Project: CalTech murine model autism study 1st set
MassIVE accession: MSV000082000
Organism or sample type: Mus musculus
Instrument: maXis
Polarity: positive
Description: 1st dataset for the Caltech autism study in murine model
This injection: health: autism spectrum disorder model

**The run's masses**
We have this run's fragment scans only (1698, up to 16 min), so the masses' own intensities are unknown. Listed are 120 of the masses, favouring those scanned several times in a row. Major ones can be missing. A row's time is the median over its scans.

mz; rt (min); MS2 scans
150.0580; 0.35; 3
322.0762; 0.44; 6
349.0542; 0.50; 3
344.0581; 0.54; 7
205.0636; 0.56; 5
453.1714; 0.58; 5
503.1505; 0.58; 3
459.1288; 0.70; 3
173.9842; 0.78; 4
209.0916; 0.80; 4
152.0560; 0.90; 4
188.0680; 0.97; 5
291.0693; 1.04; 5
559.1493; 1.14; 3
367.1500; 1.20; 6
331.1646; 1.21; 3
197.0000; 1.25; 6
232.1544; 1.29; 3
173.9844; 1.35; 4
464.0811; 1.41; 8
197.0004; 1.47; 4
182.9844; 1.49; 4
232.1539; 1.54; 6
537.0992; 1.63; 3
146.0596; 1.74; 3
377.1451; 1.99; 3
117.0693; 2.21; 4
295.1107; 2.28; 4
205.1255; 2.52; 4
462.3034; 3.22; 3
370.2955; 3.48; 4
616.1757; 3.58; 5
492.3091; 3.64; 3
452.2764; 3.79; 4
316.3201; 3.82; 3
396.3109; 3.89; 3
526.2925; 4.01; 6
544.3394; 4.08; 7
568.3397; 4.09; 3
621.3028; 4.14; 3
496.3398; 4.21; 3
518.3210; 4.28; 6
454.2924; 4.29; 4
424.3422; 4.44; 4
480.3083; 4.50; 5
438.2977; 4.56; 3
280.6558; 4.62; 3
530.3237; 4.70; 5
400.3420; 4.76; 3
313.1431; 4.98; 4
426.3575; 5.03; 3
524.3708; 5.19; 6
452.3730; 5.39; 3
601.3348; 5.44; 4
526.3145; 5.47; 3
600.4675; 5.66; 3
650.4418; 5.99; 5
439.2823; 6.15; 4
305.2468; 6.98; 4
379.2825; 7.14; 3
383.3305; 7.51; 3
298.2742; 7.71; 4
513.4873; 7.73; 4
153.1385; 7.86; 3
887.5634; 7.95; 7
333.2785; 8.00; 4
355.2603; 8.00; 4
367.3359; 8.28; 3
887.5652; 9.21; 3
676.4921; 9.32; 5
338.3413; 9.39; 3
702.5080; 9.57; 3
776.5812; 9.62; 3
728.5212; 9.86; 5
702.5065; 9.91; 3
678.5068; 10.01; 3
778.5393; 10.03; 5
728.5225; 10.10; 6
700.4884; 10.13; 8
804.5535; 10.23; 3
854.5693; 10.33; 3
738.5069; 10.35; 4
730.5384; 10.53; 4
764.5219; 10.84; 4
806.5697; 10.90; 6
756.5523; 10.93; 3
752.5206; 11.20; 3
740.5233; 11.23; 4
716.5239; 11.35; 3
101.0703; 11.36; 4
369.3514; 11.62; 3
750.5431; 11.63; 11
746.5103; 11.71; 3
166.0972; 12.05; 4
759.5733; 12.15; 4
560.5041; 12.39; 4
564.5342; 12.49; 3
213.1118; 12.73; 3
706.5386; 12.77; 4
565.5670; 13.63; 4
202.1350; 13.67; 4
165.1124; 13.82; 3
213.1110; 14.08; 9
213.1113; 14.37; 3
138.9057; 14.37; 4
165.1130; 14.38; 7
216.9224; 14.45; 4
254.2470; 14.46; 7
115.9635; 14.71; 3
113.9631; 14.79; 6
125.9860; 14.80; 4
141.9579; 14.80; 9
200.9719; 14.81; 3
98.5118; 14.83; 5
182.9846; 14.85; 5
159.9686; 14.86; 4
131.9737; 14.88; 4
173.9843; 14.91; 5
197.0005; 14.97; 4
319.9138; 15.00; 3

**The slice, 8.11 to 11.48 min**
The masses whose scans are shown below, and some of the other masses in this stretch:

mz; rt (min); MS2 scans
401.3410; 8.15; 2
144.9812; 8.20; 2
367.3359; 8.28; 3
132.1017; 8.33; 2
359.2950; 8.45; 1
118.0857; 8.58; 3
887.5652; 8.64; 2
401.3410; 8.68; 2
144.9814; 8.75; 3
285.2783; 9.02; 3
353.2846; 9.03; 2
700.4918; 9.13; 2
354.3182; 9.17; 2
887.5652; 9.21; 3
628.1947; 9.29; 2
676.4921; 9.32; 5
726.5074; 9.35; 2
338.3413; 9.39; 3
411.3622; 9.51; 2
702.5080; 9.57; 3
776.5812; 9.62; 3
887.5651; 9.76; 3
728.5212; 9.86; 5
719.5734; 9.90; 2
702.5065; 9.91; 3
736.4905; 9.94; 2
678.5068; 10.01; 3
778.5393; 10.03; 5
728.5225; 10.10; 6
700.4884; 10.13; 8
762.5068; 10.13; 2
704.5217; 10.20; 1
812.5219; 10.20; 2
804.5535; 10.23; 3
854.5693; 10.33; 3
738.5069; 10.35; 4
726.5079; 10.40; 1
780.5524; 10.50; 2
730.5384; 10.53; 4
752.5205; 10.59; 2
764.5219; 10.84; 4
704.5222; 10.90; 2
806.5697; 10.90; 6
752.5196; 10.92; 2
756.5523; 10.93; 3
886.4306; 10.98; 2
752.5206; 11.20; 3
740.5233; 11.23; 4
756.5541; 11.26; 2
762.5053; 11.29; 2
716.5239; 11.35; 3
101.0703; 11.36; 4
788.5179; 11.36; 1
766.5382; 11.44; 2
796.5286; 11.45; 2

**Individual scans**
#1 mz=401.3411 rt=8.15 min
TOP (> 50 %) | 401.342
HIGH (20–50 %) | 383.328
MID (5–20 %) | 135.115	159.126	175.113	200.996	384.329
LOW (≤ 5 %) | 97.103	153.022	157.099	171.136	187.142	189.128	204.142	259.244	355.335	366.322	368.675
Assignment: Composition C27H45O2+; not identified further.

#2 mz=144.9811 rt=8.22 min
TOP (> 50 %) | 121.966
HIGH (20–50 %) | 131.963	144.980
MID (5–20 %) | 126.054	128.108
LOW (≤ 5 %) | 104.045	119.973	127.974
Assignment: Reads as inorganic or metal-containing ion.

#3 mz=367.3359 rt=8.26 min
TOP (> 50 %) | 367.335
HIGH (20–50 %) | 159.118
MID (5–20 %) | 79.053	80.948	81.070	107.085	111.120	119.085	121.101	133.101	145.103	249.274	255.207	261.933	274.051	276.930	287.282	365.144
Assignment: Ion formula probably C27H43+.

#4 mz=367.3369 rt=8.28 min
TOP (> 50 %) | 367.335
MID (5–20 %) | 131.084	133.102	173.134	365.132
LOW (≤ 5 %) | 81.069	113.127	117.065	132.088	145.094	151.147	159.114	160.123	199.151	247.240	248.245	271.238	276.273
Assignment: Composition C27H43+; not identified further. A better scan would help confirm this.

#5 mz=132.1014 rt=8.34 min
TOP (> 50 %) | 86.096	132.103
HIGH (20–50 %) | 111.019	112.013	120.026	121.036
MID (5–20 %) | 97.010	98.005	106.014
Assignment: [M+H]+ of C6H13NO2; a weak lead is Leucine, CC(C)CC(N)C(=O)O or something close to it.

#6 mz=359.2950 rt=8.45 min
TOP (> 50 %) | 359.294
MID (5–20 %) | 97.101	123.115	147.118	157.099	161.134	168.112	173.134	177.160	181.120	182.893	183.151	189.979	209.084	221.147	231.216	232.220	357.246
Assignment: Ion formula probably C24H39O2+. A better scan would help confirm this.

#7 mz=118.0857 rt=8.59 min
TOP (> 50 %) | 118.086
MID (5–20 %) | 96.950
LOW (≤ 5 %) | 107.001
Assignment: Ion formula probably C5H12NO2+. A better scan would help confirm this.

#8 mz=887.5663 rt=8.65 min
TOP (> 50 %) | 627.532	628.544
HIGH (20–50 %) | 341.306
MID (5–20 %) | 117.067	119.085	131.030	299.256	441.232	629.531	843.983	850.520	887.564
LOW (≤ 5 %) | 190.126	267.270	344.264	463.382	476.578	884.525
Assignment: Tentatively the lipid PI 38:4 (C47H83O13P, [M+H]+).
Annotated peaks: 119.085 C9H11+; 341.306 C21H41O3+; 627.532 C41H71O4+; 629.531 C37H73O7+; 887.564 C47H84O13P+ (precursor)

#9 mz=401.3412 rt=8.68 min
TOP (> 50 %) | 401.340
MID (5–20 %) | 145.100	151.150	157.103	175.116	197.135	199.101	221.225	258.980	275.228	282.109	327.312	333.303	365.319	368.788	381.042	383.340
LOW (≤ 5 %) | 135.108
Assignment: Ion formula probably C27H45O2+. A better scan would help confirm this.

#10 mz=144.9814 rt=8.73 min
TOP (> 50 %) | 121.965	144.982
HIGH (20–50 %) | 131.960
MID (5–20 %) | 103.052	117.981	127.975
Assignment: Reads as inorganic or metal-containing ion. A better scan would help confirm this.

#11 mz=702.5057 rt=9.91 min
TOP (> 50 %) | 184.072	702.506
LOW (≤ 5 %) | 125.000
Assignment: Lipid: PC 30:2 (C38H72NO8P, [M+H]+).
Annotated peaks: 125.000 C2H6O4P+; 184.072 C5H15NO4P+; 702.506 C38H73NO8P+ (precursor)

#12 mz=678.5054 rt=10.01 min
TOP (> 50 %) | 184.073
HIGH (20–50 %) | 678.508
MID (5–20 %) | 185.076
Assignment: [M+H]+ of PC 28:0, C36H72NO8P (rule-based lipid annotation).
Annotated peaks: 184.073 C5H15NO4P+; 678.508 C36H73NO8P+ (precursor)

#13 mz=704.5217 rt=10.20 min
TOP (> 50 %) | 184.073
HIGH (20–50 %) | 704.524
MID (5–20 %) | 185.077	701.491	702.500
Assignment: Fragments are those of a phosphatidylcholine. Mass fits PC 30:1, C38H74NO8P, as [M+H]+.
Annotated peaks: 184.073 C5H15NO4P+; 704.524 C38H75NO8P+ (precursor)

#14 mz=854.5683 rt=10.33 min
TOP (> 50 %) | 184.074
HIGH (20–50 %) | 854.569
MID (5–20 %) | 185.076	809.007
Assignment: Level 3: PC 42:10 | C50H80NO8P | [M+H]+.
Annotated peaks: 184.074 C5H15NO4P+; 854.569 C50H81NO8P+ (precursor)

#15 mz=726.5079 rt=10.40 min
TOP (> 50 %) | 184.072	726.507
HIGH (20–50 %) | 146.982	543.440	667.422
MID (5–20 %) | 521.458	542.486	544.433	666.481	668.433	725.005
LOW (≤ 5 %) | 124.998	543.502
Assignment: Tentatively the lipid PC 32:4 (C40H72NO8P, [M+H]+). A better scan would help confirm this.
Annotated peaks: 543.440 C35H59O4+ (C5H14NO4P lost); 544.433 C34H58NO4+ (C6H15O4P lost); 666.481 C38H69NO6P+ (C2H4O2 lost); 726.507 C40H73NO8P+ (precursor)

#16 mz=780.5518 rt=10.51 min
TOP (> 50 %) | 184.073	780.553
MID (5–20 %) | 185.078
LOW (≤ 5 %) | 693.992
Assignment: Fragments are those of a phosphatidylcholine. Mass fits PC 36:5, C44H78NO8P, as [M+H]+.
Annotated peaks: 184.073 C5H15NO4P+; 780.553 C44H79NO8P+ (precursor)

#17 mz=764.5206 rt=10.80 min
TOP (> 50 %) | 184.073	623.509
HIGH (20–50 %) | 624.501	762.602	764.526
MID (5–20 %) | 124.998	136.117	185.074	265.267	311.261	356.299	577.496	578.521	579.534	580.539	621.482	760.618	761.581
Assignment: Composition C43H75NO8P+; not identified further.
Annotated peaks: 184.073 C5H15NO4P+; 579.534 C37H71O4+ (C6H4NO4P lost); 621.482 C34H70O7P+ (C9H5NO lost); 764.526 C43H75NO8P+ (precursor)

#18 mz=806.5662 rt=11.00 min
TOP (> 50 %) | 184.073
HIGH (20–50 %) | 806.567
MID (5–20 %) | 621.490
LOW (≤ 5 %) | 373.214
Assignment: [M+H]+ of PC 38:6, C46H80NO8P (rule-based lipid annotation).
Annotated peaks: 184.073 C5H15NO4P+; 806.567 C46H81NO8P+ (precursor)

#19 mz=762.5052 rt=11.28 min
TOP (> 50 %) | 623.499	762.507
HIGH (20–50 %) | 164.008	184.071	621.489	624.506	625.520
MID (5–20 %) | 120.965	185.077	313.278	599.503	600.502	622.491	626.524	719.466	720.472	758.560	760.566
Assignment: Ion formula probably C41H74NNaO8P+. Likely class: Glycerophospholipids. Another ion of the same compound would help confirm this.
Annotated peaks: 164.008 C2H8NNaO4P+; 599.503 C39H67O4+ (C2H7NNaO4P lost); 621.489 C37H68NO4P+•; 762.507 C41H74NNaO8P+ (precursor)

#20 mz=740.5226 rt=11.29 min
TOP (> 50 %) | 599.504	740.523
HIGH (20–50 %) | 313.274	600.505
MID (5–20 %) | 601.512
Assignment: Level 3: PE 36:4 | C41H74NO8P | [M+H]+. Only the total of carbons and double bonds is known.
Annotated peaks: 313.274 C22H35N+•; 599.504 C39H67O4+ (C2H8NO4P lost); 740.523 C41H75NO8P+ (precursor)

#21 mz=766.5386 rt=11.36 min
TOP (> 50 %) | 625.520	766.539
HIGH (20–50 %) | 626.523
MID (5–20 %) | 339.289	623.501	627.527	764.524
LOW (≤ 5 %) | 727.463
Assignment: Fragments are those of a phosphatidylethanolamine. Mass fits PE 38:5, C43H76NO8P, as [M+H]+.
Annotated peaks: 339.289 C21H39O3+; 625.520 C41H69O4+ (C2H8NO4P lost); 766.539 C43H77NO8P+ (precursor)

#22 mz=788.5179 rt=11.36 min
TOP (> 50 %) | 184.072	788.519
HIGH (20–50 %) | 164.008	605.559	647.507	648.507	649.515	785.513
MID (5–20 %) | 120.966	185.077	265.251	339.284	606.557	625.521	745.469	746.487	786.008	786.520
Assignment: Comes out with scan 21, and the two masses fit one molecule, C43H76NO8P, as [M+H]+ there and [M+Na]+ here. The ion is then C43H76NNaO8P+.
Annotated peaks: 164.008 C2H8NNaO4P+; 265.251 C16H34NaO+; 339.284 C19H40NaO3+; 605.559 C41H74NaO+ (C2H2NO7P lost); 746.487 C41H72NaO8P+•; 788.519 C43H76NNaO8P+ (precursor)

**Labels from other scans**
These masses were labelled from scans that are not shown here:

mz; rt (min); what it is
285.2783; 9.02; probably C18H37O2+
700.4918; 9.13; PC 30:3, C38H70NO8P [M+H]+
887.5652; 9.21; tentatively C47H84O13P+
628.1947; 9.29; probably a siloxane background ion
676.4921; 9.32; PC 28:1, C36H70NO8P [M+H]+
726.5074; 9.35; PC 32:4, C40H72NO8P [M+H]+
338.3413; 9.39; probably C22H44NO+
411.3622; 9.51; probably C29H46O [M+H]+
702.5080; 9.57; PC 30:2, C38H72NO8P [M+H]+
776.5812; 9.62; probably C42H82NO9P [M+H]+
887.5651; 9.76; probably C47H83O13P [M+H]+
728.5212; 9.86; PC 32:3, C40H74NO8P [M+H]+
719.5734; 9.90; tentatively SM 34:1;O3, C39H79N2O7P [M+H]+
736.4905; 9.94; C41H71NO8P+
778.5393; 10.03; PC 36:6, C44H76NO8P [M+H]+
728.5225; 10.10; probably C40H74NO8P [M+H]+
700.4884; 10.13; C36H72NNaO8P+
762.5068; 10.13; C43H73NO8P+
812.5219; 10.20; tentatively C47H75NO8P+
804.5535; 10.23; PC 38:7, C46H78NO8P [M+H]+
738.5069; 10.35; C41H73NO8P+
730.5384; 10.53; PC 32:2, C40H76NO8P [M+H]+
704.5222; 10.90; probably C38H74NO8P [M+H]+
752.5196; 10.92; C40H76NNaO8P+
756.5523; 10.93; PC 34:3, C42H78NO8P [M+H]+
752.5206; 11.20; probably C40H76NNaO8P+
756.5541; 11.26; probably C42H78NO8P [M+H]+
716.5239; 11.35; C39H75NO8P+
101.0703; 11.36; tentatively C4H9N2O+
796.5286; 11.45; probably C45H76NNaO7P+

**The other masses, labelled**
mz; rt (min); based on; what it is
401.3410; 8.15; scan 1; probably C27H45O2+
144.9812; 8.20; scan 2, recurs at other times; probably an inorganic or metal-containing ion (perhaps background, or a peak's tail)
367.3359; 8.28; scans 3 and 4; tentatively C27H43+
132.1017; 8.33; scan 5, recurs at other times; tentatively Leucine or an isomer, C6H13NO2 [M+H]+ (perhaps background, or a peak's tail)
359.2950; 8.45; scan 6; tentatively C24H39O2+
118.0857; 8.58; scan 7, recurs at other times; tentatively C5H12NO2+ (perhaps background, or a peak's tail)
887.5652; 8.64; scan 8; tentatively PI 38:4, C47H83O13P [M+H]+
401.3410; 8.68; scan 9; tentatively C27H45O2+
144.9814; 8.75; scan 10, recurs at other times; probably an inorganic or metal-containing ion (perhaps background, or a peak's tail)
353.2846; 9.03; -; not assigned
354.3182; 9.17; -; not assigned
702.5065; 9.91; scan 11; PC 30:2, C38H72NO8P [M+H]+
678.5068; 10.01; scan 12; PC 28:0, C36H72NO8P [M+H]+
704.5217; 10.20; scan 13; PC 30:1, C38H74NO8P [M+H]+
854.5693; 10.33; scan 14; PC 42:10, C50H80NO8P [M+H]+
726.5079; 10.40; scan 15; tentatively PC 32:4, C40H72NO8P [M+H]+
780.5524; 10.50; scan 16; PC 36:5, C44H78NO8P [M+H]+
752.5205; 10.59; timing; probably [M+Na]+ of the molecule that gives 730.5384 (PC 32:2)
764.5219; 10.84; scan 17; C43H75NO8P+
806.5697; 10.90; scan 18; PC 38:6, C46H80NO8P [M+H]+
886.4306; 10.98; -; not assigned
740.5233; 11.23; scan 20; PE 36:4, C41H74NO8P [M+H]+
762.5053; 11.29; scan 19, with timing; probably [M+Na]+ of the molecule that gives 740.5233 (PE 36:4)
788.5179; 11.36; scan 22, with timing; probably [M+Na]+ of the molecule that gives 766.5382 (PE 38:5)
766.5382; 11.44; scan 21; PE 38:5, C43H76NO8P [M+H]+

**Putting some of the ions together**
- At 10.53 min, 2 masses probably come from one molecule, PC 32:2 (C40H76NO8P): 730.5384 [M+H]+ and 752.5205 [M+Na]+.
- At 11.23 min, 2 masses probably come from one molecule, PE 36:4 (C41H74NO8P): 740.5233 [M+H]+ and 762.5053 [M+Na]+.
- At 11.44 min, 2 masses probably come from one molecule, PE 38:5 (C43H76NO8P): 766.5382 [M+H]+ and 788.5179 [M+Na]+.